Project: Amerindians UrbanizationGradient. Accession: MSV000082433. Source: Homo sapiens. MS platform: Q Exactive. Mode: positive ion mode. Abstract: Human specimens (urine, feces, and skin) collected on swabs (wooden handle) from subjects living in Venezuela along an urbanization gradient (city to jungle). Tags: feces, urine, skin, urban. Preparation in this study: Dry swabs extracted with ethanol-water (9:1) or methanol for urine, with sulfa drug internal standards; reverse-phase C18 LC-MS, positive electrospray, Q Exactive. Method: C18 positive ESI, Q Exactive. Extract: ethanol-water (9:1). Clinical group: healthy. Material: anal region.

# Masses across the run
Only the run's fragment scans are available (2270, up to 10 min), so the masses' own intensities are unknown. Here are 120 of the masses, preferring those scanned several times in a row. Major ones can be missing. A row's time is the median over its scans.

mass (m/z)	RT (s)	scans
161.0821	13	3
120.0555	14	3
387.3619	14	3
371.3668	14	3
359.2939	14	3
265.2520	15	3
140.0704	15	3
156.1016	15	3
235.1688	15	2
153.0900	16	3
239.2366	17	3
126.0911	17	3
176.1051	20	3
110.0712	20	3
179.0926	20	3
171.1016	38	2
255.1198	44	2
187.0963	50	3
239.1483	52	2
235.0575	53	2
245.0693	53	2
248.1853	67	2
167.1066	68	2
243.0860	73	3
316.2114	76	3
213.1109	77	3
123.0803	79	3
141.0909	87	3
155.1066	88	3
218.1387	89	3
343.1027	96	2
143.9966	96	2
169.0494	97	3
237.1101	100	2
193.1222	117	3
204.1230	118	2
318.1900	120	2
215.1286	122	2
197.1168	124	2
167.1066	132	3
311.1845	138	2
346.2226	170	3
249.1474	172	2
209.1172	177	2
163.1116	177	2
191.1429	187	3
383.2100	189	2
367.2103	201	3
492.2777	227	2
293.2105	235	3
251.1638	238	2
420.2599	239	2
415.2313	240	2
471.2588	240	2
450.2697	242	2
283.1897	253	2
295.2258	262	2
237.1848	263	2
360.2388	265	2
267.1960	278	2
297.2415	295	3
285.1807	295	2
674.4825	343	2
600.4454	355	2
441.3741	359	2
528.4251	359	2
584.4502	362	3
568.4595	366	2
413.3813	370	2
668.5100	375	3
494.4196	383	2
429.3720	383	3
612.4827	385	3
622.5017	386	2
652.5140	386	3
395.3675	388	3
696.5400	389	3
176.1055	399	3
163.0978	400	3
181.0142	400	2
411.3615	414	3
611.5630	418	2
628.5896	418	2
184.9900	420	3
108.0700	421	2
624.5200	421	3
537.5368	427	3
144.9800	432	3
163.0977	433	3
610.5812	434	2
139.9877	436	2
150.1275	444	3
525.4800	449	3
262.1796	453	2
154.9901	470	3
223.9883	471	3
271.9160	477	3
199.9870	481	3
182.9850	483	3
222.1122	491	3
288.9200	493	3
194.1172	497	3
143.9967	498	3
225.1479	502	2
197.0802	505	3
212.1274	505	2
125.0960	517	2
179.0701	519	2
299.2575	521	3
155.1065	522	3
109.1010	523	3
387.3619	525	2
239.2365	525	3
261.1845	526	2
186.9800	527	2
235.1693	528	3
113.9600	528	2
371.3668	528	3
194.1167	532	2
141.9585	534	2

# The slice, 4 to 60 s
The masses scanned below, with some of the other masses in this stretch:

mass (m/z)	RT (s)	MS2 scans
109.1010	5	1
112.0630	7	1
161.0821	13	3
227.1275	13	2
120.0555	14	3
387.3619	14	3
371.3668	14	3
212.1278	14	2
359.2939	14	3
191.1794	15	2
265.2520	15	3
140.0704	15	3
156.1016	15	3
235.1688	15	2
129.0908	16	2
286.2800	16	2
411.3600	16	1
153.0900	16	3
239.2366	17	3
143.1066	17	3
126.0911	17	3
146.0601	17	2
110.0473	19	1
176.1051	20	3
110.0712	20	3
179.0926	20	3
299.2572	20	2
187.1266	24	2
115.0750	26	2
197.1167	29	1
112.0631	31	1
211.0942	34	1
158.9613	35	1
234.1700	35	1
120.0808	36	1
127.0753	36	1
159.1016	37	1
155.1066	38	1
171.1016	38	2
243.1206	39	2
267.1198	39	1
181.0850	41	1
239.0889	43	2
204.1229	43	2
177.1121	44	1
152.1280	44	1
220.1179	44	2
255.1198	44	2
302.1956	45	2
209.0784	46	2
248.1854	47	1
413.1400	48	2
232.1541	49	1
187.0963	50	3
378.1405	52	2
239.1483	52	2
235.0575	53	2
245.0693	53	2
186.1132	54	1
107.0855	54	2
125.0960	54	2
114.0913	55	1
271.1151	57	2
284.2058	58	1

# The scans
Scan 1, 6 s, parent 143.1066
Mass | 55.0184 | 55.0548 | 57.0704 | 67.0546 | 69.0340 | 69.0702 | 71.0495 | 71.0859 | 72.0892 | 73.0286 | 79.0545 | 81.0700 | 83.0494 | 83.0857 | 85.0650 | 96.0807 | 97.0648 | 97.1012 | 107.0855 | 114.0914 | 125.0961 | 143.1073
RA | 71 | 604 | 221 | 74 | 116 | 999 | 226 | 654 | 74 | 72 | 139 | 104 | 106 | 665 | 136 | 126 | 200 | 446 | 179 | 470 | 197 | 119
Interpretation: Ion C8H15O2+, likely [M+H]+ of C8H14O2; structure open.
Fragment ions: 55.0184 C3H3O+ (C5H12O lost); 55.0548 C4H7+ (C4H8O2 lost); 57.0704 C4H9+ (C4H6O2 lost); 67.0546 C5H7+ (C3H8O2 lost); 69.0340 C4H5O+ (C4H10O lost); 69.0702 C5H9+ (C3H6O2 lost); 71.0495 C4H7O+ (C4H8O lost); 71.0859 C5H11+ (C3H4O2 lost); 73.0286 C3H5O2+ (C5H10 lost); 79.0545 C6H7+; 81.0700 C6H9+ (C2H6O2 lost); 83.0494 C5H7O+ (C3H8O lost); 83.0857 C6H11+ (C2H4O2 lost); 85.0650 C5H9O+ (C3H6O lost); 97.0648 C6H9O+ (C2H6O lost); 97.1012 C7H13+ (CH2O2 lost); 107.0855 C8H11+ (2 H2O lost); 143.1073 C8H15O2+ (precursor)
Candidates for C8H14O2 [M+H]+, with the chance of each: CCCC1CCCC(=O)O1 10%; not listed 90%

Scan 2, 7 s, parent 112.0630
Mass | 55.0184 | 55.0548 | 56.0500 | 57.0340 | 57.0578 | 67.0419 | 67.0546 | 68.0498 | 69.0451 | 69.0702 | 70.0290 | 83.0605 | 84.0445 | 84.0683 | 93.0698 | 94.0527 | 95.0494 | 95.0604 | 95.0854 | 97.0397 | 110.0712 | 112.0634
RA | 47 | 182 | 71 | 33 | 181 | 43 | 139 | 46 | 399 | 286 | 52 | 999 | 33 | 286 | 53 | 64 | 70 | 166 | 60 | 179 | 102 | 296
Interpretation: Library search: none. No confident formula. Losses from the precursor: CO to 84.0683. Fragments with one fitting formula: 97.0397 C4H5N2O+, 95.0604 C5H7N2+, 83.0605 C4H7N2+, 70.0290 C3H4NO+, 69.0451 C3H5N2+, 67.0546 C5H7+, 56.0500 C3H6N+, 55.0548 C4H7+.

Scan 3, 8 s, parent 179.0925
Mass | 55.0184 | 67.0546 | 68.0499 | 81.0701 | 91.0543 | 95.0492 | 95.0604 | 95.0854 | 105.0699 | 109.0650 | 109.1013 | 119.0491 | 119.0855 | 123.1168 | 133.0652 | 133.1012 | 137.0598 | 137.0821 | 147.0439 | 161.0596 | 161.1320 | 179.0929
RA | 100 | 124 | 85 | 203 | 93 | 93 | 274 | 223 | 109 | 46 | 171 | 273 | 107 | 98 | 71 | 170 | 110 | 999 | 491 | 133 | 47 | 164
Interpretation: Ion C8H11N4O+, likely [M+H]+ of C8H10N4O; structure open. This scan alone may not settle the call.
Fragment ions: 55.0184 C3H3O+ (C5H8N4 lost); 67.0546 C5H7+ (C3H4N4O lost); 68.0499 C4H6N+ (C4H5N3O lost); 81.0701 C6H9+ (C2H2N4O lost); 95.0492 C6H7O+ (C2H4N4 lost); 95.0604 C5H7N2+ (C3H4N2O lost); 137.0821 C6H9N4+ (C2H2O lost); 179.0929 C8H11N4O+ (precursor)

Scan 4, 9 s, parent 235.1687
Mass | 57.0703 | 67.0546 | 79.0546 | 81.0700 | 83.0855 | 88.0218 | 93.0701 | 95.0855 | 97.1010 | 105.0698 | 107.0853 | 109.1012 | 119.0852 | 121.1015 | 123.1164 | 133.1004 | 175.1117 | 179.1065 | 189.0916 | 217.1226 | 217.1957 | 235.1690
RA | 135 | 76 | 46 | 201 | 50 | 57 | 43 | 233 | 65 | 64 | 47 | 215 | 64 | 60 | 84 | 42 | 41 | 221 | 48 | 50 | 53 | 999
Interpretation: Likely 3,5-Ditert-butyl-4-hydroxybenzaldehyde, CC(C)(C)c1cc(C=O)cc(C(C)(C)C)c1O or a close isomer (C15H22O2, [M+H]+).
Fragment ions: 57.0703 C4H9+ (C11H14O2 lost); 67.0546 C5H7+ (C10H16O2 lost); 79.0546 C6H7+ (C9H16O2 lost); 81.0700 C6H9+ (C9H14O2 lost); 83.0855 C6H11+ (C9H12O2 lost); 93.0701 C7H9+ (C8H14O2 lost); 95.0855 C7H11+ (C8H12O2 lost); 97.1010 C7H13+ (C8H10O2 lost); 105.0698 C8H9+ (C7H14O2 lost); 107.0853 C8H11+ (C7H12O2 lost); 109.1012 C8H13+ (C7H10O2 lost); 119.0852 C9H11+ (C6H12O2 lost); 123.1164 C9H15+ (C6H8O2 lost); 175.1117 C12H15O+ (C3H8O lost); 179.1065 C11H15O2+ (C4H8 lost); 235.1690 C15H23O2+ (precursor)
Candidates for C15H22O2 [M+H]+, with the chance of each: 3,5-Ditert-butyl-4-hydroxybenzaldehyde, CC(C)(C)c1cc(C=O)cc(C(C)(C)C)c1O 46%; 3,5-Di-tert-butylsalicylaldehyde, CC(C)(C)c1cc(C=O)c(O)c(C(C)(C)C)c1 9%; not listed 45%

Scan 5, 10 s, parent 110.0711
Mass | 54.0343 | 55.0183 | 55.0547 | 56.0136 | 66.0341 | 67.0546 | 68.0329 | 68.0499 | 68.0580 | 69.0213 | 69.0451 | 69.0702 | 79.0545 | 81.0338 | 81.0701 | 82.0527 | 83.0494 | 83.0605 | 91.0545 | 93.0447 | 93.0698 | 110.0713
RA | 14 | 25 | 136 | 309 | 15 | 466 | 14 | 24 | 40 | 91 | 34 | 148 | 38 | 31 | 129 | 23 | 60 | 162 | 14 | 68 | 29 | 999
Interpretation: Ion C5H8N3+, likely [M+H]+ of C5H7N3; structure open.

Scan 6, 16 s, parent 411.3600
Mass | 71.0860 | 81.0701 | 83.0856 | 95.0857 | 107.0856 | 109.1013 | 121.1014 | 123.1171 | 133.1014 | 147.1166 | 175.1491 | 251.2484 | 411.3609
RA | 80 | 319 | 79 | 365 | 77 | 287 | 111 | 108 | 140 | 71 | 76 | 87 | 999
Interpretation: Tentative composition C29H47O+.
Fragment ions: 71.0860 C5H11+; 81.0701 C6H9+; 83.0856 C6H11+; 95.0857 C7H11+; 107.0856 C8H11+; 109.1013 C8H13+; 123.1171 C9H15+; 147.1166 C11H15+; 175.1491 C13H19+; 411.3609 C29H47O+ (precursor)

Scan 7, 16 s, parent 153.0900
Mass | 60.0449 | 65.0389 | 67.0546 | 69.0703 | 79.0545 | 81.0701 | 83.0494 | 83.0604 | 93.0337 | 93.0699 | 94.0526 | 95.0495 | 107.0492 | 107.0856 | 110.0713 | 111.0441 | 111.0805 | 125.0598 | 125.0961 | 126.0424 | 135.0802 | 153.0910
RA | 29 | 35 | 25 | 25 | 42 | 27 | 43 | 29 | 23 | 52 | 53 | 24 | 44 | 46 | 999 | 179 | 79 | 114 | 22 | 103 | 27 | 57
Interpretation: Ion C9H13O2+, likely [M+H]+ of C9H12O2; structure open.

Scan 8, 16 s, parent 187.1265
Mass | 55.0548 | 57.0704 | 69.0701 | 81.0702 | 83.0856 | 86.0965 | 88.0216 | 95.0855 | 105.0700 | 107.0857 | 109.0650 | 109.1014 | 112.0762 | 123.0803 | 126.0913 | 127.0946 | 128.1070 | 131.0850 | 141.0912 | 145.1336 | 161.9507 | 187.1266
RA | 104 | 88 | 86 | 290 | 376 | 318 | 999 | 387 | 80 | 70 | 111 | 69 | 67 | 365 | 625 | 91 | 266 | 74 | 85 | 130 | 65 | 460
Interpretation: Tentative composition C9H19N2S+.
Fragment ions: 55.0548 C4H7+ (C5H12N2S lost); 57.0704 C4H9+ (C5H10N2S lost); 69.0701 C5H9+ (C4H10N2S lost); 81.0702 C6H9+ (C3H10N2S lost); 83.0856 C6H11+ (C3H8N2S lost); 86.0965 C5H12N+ (C4H7NS lost); 88.0216 C3H6NS+ (C6H13N lost); 95.0855 C7H11+ (C2H8N2S lost); 107.0857 C8H11+; 109.1014 C8H13+ (CH6N2S lost); 187.1266 C9H19N2S+ (precursor)
Candidates for C9H18N2S [M+H]+, with the chance of each: 3-cyclohexyl-1,1-dimethylthiourea, CN(C)C(=S)NC1CCCCC1 49%; not listed 51%

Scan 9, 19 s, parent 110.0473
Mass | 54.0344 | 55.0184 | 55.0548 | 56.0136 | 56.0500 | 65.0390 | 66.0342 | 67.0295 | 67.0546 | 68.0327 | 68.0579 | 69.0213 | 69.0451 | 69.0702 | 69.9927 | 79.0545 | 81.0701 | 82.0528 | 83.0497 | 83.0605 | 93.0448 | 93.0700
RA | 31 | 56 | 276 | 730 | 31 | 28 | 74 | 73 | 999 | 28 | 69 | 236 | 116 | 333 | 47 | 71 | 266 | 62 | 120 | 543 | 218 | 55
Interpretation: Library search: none. No confident formula. Fragments with one fitting formula: 93.0448 C5H5N2+, 69.0451 C3H5N2+, 67.0295 C3H3N2+, 66.0342 C4H4N+, 56.0136 C2H2NO+, 55.0184 C3H3O+.

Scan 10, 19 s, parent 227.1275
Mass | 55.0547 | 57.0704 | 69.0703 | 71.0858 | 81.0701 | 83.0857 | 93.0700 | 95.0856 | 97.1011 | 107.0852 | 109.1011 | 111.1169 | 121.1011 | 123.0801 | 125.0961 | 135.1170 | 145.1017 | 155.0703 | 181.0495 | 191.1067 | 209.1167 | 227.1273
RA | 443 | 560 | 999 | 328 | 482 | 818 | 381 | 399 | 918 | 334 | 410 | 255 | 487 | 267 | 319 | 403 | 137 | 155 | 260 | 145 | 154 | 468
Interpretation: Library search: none. No confident formula. Losses from the precursor: H2O to 209.1167, 2 H2O to 191.1067, C5H8O4 to 95.0856, C6H10O4 to 81.0701. Fragments with one fitting formula: 155.0703 C8H11O3+, 135.1170 C10H15+, 111.1169 C8H15+, 109.1011 C8H13+, 107.0852 C8H11+, 97.1011 C7H13+, 95.0856 C7H11+, 93.0700 C7H9+, 83.0857 C6H11+, 81.0701 C6H9+, 71.0858 C5H11+, 69.0703 C5H9+, 57.0704 C4H9+, 55.0547 C4H7+.

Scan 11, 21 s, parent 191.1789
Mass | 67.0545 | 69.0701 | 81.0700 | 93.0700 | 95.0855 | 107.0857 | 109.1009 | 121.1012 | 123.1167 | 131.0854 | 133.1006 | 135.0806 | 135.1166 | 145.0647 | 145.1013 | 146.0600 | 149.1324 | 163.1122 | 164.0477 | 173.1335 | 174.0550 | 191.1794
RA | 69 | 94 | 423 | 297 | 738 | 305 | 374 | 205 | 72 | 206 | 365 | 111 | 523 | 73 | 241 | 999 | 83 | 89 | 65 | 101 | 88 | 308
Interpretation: Ion formula C14H23+; adduct and structure open.
Fragment ions: 67.0545 C5H7+ (C9H16 lost); 69.0701 C5H9+ (C9H14 lost); 81.0700 C6H9+ (C8H14 lost); 93.0700 C7H9+ (C7H14 lost); 95.0855 C7H11+ (C7H12 lost); 107.0857 C8H11+ (C6H12 lost); 109.1009 C8H13+ (C6H10 lost); 123.1167 C9H15+ (C5H8 lost); 135.1166 C10H15+ (C4H8 lost); 149.1324 C11H17+ (C3H6 lost); 191.1794 C14H23+ (precursor)

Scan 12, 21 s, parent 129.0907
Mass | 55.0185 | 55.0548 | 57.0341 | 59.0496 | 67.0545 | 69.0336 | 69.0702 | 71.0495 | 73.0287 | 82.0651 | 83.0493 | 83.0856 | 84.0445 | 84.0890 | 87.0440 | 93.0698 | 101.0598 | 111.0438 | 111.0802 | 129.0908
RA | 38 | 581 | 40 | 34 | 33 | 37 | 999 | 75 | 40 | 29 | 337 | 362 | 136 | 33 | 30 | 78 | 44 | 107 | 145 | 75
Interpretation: Ion C7H13O2+, likely [M+H]+ of C7H12O2; structure open.
Fragment ions: 55.0548 C4H7+ (C3H6O2 lost); 57.0341 C3H5O+ (C4H8O lost); 69.0702 C5H9+ (C2H4O2 lost); 71.0495 C4H7O+ (C3H6O lost); 73.0287 C3H5O2+ (C4H8 lost); 83.0493 C5H7O+ (C2H6O lost); 83.0856 C6H11+ (CH2O2 lost); 93.0698 C7H9+ (2 H2O lost); 101.0598 C5H9O2+ (C2H4 lost); 111.0802 C7H11O+ (H2O lost); 129.0908 C7H13O2+ (precursor)

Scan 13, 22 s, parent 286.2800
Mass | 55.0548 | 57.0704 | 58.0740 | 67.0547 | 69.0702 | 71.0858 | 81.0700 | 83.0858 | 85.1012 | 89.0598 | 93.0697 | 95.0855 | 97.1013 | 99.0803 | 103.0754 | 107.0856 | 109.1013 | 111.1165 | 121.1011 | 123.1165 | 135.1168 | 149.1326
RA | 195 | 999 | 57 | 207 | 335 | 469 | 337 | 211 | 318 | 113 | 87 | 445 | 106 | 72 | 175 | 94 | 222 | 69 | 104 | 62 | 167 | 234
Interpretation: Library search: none. No confident formula. Fragments with one fitting formula: 85.1012 C6H13+, 83.0858 C6H11+, 81.0700 C6H9+, 71.0858 C5H11+, 69.0702 C5H9+, 67.0547 C5H7+, 57.0704 C4H9+, 55.0548 C4H7+.

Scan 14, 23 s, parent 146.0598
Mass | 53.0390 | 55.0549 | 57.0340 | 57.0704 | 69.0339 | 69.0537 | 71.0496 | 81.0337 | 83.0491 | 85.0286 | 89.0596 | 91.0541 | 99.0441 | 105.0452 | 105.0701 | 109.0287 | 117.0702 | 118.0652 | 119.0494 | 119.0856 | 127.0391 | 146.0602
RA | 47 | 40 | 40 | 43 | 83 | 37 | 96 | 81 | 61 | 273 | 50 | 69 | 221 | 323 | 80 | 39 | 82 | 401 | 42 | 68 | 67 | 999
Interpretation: Ion formula C9H8NO+; adduct and structure open.

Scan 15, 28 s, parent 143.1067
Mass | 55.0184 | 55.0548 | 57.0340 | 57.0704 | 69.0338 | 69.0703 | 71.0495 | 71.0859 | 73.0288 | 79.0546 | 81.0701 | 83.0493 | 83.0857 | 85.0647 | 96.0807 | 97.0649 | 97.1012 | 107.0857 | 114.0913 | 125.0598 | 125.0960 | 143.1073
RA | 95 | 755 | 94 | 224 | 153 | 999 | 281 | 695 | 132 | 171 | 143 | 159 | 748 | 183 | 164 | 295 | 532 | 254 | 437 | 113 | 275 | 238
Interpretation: Ion C8H15O2+, likely [M+H]+ of C8H14O2; structure open.
Fragment ions: 55.0184 C3H3O+ (C5H12O lost); 55.0548 C4H7+ (C4H8O2 lost); 57.0340 C3H5O+ (C5H10O lost); 57.0704 C4H9+ (C4H6O2 lost); 69.0338 C4H5O+ (C4H10O lost); 69.0703 C5H9+ (C3H6O2 lost); 71.0495 C4H7O+ (C4H8O lost); 71.0859 C5H11+ (C3H4O2 lost); 73.0288 C3H5O2+ (C5H10 lost); 79.0546 C6H7+; 81.0701 C6H9+ (C2H6O2 lost); 83.0493 C5H7O+ (C3H8O lost); 83.0857 C6H11+ (C2H4O2 lost); 85.0647 C5H9O+ (C3H6O lost); 97.0649 C6H9O+ (C2H6O lost); 97.1012 C7H13+ (CH2O2 lost); 107.0857 C8H11+ (2 H2O lost); 143.1073 C8H15O2+ (precursor)
Candidates for C8H14O2 [M+H]+, with the chance of each: CCCC1CCCC(=O)O1 10%; not listed 90%

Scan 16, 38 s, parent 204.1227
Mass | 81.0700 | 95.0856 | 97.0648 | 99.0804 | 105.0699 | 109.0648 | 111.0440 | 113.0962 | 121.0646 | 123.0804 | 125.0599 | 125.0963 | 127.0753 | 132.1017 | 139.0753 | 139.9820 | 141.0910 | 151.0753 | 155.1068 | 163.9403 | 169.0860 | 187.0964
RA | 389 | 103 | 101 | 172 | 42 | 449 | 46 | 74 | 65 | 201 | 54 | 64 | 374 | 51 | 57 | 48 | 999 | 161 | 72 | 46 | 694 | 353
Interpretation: Ion formula C9H18NO4+; adduct and structure open.
Fragment ions: 81.0700 C6H9+ (C3H9NO4 lost); 95.0856 C7H11+ (C2H7NO4 lost); 97.0648 C6H9O+ (C3H9NO3 lost); 99.0804 C6H11O+ (C3H7NO3 lost); 105.0699 C8H9+; 109.0648 C7H9O+; 111.0440 C6H7O2+; 113.0962 C7H13O+ (C2H5NO3 lost); 121.0646 C8H9O+; 125.0599 C7H9O2+; 127.0753 C7H11O2+ (C2H7NO2 lost); 139.0753 C8H11O2+; 141.0910 C8H13O2+ (CH5NO2 lost); 151.0753 C9H11O2+ (2 H2O + NH3 lost); 169.0860 C9H13O3+ (H2O + NH3 lost); 187.0964 C9H15O4+ (NH3 lost)

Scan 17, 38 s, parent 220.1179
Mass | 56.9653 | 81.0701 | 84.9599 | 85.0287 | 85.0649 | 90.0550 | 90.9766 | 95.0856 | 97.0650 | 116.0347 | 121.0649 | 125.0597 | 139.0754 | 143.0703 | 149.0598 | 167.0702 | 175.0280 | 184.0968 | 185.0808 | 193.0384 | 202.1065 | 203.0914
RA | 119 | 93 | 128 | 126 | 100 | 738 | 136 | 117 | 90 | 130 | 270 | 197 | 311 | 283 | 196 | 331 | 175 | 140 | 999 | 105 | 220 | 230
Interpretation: Ion C9H18NO5+, likely [M+H]+ of C9H17NO5; structure open.
Fragment ions: 81.0701 C6H9+ (C3H9NO5 lost); 85.0287 C4H5O2+ (C5H13NO3 lost); 85.0649 C5H9O+ (C4H9NO4 lost); 90.0550 C3H8NO2+ (C6H10O3 lost); 95.0856 C7H11+ (C2H7NO5 lost); 97.0650 C6H9O+ (C3H9NO4 lost); 116.0347 C4H6NO3+ (C5H12O2 lost); 121.0649 C8H9O+; 125.0597 C7H9O2+; 139.0754 C8H11O2+; 143.0703 C7H11O3+ (C2H7NO2 lost); 149.0598 C9H9O2+; 167.0702 C9H11O3+ (2 H2O + NH3 lost); 184.0968 C9H14NO3+ (2 H2O lost); 185.0808 C9H13O4+ (H2O + NH3 lost); 202.1065 C9H16NO4+ (H2O lost); 203.0914 C9H15O5+ (NH3 lost)
Candidates for C9H17NO5 [M+H]+, with the chance of each: pantothenic acid, CC(C)(CO)C(O)C(=O)NCCC(=O)O 28%; not listed 72%

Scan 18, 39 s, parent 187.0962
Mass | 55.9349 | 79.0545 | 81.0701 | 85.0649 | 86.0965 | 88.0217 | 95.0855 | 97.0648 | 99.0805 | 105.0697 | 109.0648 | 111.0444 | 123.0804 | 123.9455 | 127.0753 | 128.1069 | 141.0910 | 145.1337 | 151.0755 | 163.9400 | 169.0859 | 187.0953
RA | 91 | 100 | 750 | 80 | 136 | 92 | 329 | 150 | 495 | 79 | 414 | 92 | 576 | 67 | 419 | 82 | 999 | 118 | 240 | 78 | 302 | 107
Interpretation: The ion is best explained as C9H15O4+.
Fragment ions: 79.0545 C6H7+ (C3H8O4 lost); 81.0701 C6H9+ (C3H6O4 lost); 85.0649 C5H9O+ (C4H6O3 lost); 95.0855 C7H11+ (C2H4O4 lost); 97.0648 C6H9O+ (C3H6O3 lost); 99.0805 C6H11O+ (C3H4O3 lost); 105.0697 C8H9+; 109.0648 C7H9O+ (C2H6O3 lost); 111.0444 C6H7O2+ (C3H8O2 lost); 127.0753 C7H11O2+ (C2H4O2 lost); 141.0910 C8H13O2+ (CH2O2 lost); 151.0755 C9H11O2+ (2 H2O lost); 169.0859 C9H13O3+ (H2O lost); 187.0953 C9H15O4+ (precursor)

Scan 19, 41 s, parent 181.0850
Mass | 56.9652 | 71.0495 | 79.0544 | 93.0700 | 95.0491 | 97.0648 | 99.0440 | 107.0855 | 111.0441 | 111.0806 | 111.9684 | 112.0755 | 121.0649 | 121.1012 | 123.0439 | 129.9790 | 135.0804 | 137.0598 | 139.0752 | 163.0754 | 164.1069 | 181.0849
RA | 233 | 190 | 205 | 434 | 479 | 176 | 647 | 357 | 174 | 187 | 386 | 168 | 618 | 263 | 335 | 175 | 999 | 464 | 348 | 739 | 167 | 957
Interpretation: Ion formula C10H13O3+; adduct and structure open.
Fragment ions: 71.0495 C4H7O+ (C6H6O2 lost); 79.0544 C6H7+ (C4H6O3 lost); 93.0700 C7H9+ (C3H4O3 lost); 95.0491 C6H7O+ (C4H6O2 lost); 97.0648 C6H9O+ (C4H4O2 lost); 99.0440 C5H7O2+ (C5H6O lost); 107.0855 C8H11+ (C2H2O3 lost); 111.0441 C6H7O2+ (C4H6O lost); 111.0806 C7H11O+ (C3H2O2 lost); 121.0649 C8H9O+ (C2H4O2 lost); 123.0439 C7H7O2+ (C3H6O lost); 137.0598 C8H9O2+ (C2H4O lost); 139.0752 C8H11O2+ (C2H2O lost); 163.0754 C10H11O2+ (H2O lost); 181.0849 C10H13O3+ (precursor)

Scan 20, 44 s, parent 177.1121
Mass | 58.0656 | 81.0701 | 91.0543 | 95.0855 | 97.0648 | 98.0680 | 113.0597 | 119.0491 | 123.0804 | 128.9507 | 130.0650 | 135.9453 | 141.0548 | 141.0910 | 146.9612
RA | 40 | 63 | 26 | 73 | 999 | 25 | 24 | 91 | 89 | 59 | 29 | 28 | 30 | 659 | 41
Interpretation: Ion C8H17O4+, likely [M+H]+ of C8H16O4; structure open.
Fragment ions: 81.0701 C6H9+; 95.0855 C7H11+; 97.0648 C6H9O+; 141.0910 C8H13O2+ (2 H2O lost)
Candidates for C8H16O4 [M+H]+, with the chance of each: CC(O)C1(O)CCC(O)OC1C (in silico) 18%; 2,3-Dihydropyrenophorolic acid, CC(O)CCC(O)CCC(=O)O 4%; not listed 78%

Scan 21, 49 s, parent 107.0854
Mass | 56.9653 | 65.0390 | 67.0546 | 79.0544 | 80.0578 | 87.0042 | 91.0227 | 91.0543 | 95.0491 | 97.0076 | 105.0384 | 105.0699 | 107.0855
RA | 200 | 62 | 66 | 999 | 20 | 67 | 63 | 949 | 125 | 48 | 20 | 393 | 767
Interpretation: Ion formula C8H11+; adduct and structure open. Possibly formed in the source.
Fragment ions: 65.0390 C5H5+ (C3H6 lost); 67.0546 C5H7+ (C3H4 lost); 79.0544 C6H7+ (C2H4 lost); 91.0543 C7H7+ (CH4 lost); 107.0855 C8H11+ (precursor)

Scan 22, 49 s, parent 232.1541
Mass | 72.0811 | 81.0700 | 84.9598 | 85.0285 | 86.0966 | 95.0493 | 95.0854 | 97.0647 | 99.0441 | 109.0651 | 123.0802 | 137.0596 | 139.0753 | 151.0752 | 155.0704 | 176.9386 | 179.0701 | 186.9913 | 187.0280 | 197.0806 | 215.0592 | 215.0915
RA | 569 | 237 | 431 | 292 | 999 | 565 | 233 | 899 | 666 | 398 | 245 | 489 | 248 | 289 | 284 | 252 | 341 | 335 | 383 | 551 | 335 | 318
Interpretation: Ion formula C11H22NO4+; adduct and structure open.
Fragment ions: 81.0700 C6H9+ (C5H13NO4 lost); 85.0285 C4H5O2+ (C7H17NO2 lost); 95.0493 C6H7O+; 95.0854 C7H11+ (C4H11NO4 lost); 97.0647 C6H9O+ (C5H13NO3 lost); 99.0441 C5H7O2+ (C6H15NO2 lost); 109.0651 C7H9O+; 137.0596 C8H9O2+; 139.0753 C8H11O2+; 151.0752 C9H11O2+; 155.0704 C8H11O3+

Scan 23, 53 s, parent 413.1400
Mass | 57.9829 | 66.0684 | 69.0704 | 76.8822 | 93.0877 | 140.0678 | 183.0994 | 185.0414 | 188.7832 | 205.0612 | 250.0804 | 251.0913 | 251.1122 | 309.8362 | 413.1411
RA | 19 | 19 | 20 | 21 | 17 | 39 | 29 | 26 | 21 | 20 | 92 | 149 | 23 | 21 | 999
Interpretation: Ion C17H26NaO10+, likely [M+Na]+ of C17H26O10; structure open.
Fragment ions: 69.0704 C5H9+; 183.0994 C8H16NaO3+; 185.0414 C6H10NaO5+; 250.0804 C11H15NaO5+•; 251.0913 C13H15O5+; 251.1122 C10H19O7+ (C7H7NaO3 lost); 413.1411 C17H26NaO10+ (precursor)
Candidates for C17H26O10 [M+Na]+, with the chance of each: COc1cc(CC(O)CO)cc(OC)c1OC1OC(CO)C(O)C(O)C1O 18%; not listed 82%

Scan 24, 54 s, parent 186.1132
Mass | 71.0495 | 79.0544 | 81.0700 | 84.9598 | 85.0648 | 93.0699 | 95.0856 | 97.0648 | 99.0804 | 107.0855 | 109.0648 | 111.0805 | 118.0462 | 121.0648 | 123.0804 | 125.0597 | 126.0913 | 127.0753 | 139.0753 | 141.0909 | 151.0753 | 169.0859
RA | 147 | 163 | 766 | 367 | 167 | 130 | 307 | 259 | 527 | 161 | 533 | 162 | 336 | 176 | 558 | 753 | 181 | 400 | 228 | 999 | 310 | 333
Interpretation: Ion C9H16NO3+, likely [M+NH4]+ of C9H12O3; structure open.
Fragment ions: 71.0495 C4H7O+ (C5H9NO2 lost); 79.0544 C6H7+ (C3H9NO3 lost); 81.0700 C6H9+ (C3H7NO3 lost); 85.0648 C5H9O+ (C4H7NO2 lost); 93.0699 C7H9+ (C2H7NO3 lost); 95.0856 C7H11+ (C2H5NO3 lost); 97.0648 C6H9O+ (C3H7NO2 lost); 99.0804 C6H11O+ (C3H5NO2 lost); 107.0855 C8H11+ (CH5NO3 lost); 109.0648 C7H9O+ (C2H7NO2 lost); 111.0805 C7H11O+ (C2H5NO2 lost); 121.0648 C8H9O+; 125.0597 C7H9O2+ (C2H7NO lost); 127.0753 C7H11O2+ (C2H5NO lost); 139.0753 C8H11O2+ (CH5NO lost); 141.0909 C8H13O2+ (CH3NO lost); 151.0753 C9H11O2+ (H2O + NH3 lost); 169.0859 C9H13O3+ (NH3 lost)

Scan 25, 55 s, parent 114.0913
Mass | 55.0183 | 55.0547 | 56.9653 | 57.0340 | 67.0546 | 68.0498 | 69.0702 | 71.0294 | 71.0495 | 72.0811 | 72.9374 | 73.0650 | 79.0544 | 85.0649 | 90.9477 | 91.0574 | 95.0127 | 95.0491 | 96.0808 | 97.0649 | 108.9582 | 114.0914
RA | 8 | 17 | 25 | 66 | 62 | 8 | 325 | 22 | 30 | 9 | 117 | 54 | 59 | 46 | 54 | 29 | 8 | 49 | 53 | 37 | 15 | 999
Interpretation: Ion formula C6H12NO+; adduct and structure open.
Fragment ions: 55.0547 C4H7+ (C2H5NO lost); 57.0340 C3H5O+ (C3H7N lost); 67.0546 C5H7+ (CH5NO lost); 69.0702 C5H9+ (CH3NO lost); 71.0495 C4H7O+ (C2H5N lost); 73.0650 C4H9O+ (C2H3N lost); 79.0544 C6H7+ (H2O + NH3 lost); 85.0649 C5H9O+ (CH3N lost); 96.0808 C6H10N+ (H2O lost); 97.0649 C6H9O+ (NH3 lost); 114.0914 C6H12NO+ (precursor)

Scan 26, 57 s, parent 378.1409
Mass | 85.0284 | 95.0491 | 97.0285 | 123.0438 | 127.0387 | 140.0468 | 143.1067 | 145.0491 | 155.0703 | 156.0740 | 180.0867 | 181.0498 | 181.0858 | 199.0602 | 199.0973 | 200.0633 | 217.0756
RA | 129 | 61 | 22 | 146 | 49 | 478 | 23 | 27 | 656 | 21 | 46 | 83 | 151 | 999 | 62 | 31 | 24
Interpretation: Glucosyringic acid, COc1cc(C(=O)O)cc(OC)c1OC1OC(CO)C(O)C(O)C1O or a close isomer (C15H20O10, [M+NH4]+). Likely class: Tannins.
Fragment ions: 85.0284 C4H5O2+; 95.0491 C6H7O+; 123.0438 C7H7O2+; 127.0387 C6H7O3+; 140.0468 C7H8O3+•; 155.0703 C8H11O3+; 180.0867 C6H14NO5+ (C9H10O5 lost); 181.0498 C9H9O4+ (C6H15NO6 lost); 181.0858 C10H13O3+ (C5H11NO7 lost); 199.0602 C9H11O5+ (C6H13NO5 lost); 199.0973 C10H15O4+ (C5H9NO6 lost)
Candidates for C15H20O10 [M+NH4]+, with the chance of each: Glucosyringic acid, COc1cc(C(=O)O)cc(OC)c1OC1OC(CO)C(O)C(O)C1O 35%; Benzoic acid + 1O, 2MeO, O-Hex, COc1cc(C(=O)OC2OC(CO)C(O)C(O)C2O)cc(OC)c1O 18%; not listed 47%

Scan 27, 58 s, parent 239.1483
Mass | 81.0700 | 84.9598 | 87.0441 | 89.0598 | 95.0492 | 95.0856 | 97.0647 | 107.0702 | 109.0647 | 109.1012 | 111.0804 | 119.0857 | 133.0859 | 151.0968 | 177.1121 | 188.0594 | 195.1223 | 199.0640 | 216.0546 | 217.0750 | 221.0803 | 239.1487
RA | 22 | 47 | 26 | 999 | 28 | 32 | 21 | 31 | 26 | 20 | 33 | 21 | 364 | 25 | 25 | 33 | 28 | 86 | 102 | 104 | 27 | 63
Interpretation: Best structure, with high confidence: pentaethylene glycol, OCCOCCOCCOCCOCCO (C10H22O6, [M+H]+). Likely class: Organooxygen compounds.
Fragment ions: 89.0598 C4H9O2+ (piece *CCOCCO); 239.1487 C10H23O6+ (precursor)
Candidates for C10H22O6 [M+H]+, with the chance of each: pentaethylene glycol, OCCOCCOCCOCCOCCO 91%; not listed 9%

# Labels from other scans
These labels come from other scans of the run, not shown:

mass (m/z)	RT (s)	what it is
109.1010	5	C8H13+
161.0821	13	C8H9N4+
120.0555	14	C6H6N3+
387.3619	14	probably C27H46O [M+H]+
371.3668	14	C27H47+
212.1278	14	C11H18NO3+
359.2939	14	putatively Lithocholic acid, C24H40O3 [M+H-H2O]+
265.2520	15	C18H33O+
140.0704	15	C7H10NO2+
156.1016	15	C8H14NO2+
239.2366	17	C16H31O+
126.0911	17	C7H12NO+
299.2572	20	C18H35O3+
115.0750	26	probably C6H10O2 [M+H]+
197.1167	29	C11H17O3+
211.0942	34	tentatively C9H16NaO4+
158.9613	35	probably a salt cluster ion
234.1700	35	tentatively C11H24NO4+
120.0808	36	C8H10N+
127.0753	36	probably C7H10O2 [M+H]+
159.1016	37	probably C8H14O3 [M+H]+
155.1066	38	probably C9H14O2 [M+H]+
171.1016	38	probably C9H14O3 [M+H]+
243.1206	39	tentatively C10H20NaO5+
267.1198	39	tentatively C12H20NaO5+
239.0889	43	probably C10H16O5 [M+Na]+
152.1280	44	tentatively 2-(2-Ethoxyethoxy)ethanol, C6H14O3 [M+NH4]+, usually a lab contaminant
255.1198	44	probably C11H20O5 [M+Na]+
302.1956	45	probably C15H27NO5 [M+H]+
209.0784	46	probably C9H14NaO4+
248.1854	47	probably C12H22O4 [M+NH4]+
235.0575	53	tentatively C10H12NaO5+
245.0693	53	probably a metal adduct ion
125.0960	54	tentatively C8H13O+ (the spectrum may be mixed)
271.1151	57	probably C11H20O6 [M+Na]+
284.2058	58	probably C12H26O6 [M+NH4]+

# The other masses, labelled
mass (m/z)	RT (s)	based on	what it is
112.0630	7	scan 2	unknown
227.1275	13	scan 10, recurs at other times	unknown (perhaps background, or a peak's tail)
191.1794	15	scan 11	C14H23+
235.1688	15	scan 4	likely 3,5-Ditert-butyl-4-hydroxybenzaldehyde or an isomer, C15H22O2 [M+H]+, usually a lab contaminant
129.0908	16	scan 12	probably C7H12O2 [M+H]+
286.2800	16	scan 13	unknown
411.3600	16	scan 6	tentatively C29H47O+
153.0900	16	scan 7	probably C9H12O2 [M+H]+
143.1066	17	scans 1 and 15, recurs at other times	probably C8H14O2 [M+H]+ (perhaps background, or a peak's tail)
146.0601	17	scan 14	probably C9H8NO+
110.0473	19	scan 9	unknown
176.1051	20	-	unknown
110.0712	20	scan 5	probably C5H7N3 [M+H]+
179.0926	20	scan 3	probably C8H10N4O [M+H]+
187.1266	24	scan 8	tentatively C9H19N2S+
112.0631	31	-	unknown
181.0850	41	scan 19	C10H13O3+
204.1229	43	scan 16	C9H18NO4+
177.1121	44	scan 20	probably C8H16O4 [M+H]+
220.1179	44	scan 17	probably C9H17NO5 [M+H]+
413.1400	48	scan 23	probably C17H26O10 [M+Na]+
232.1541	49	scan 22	C11H22NO4+
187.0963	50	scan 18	C9H15O4+
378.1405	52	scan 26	Glucosyringic acid or an isomer, C15H20O10 [M+NH4]+
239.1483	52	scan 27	pentaethylene glycol, C10H22O6 [M+H]+, usually a lab contaminant
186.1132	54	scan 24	probably C9H12O3 [M+NH4]+
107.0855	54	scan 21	C8H11+
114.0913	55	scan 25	C6H12NO+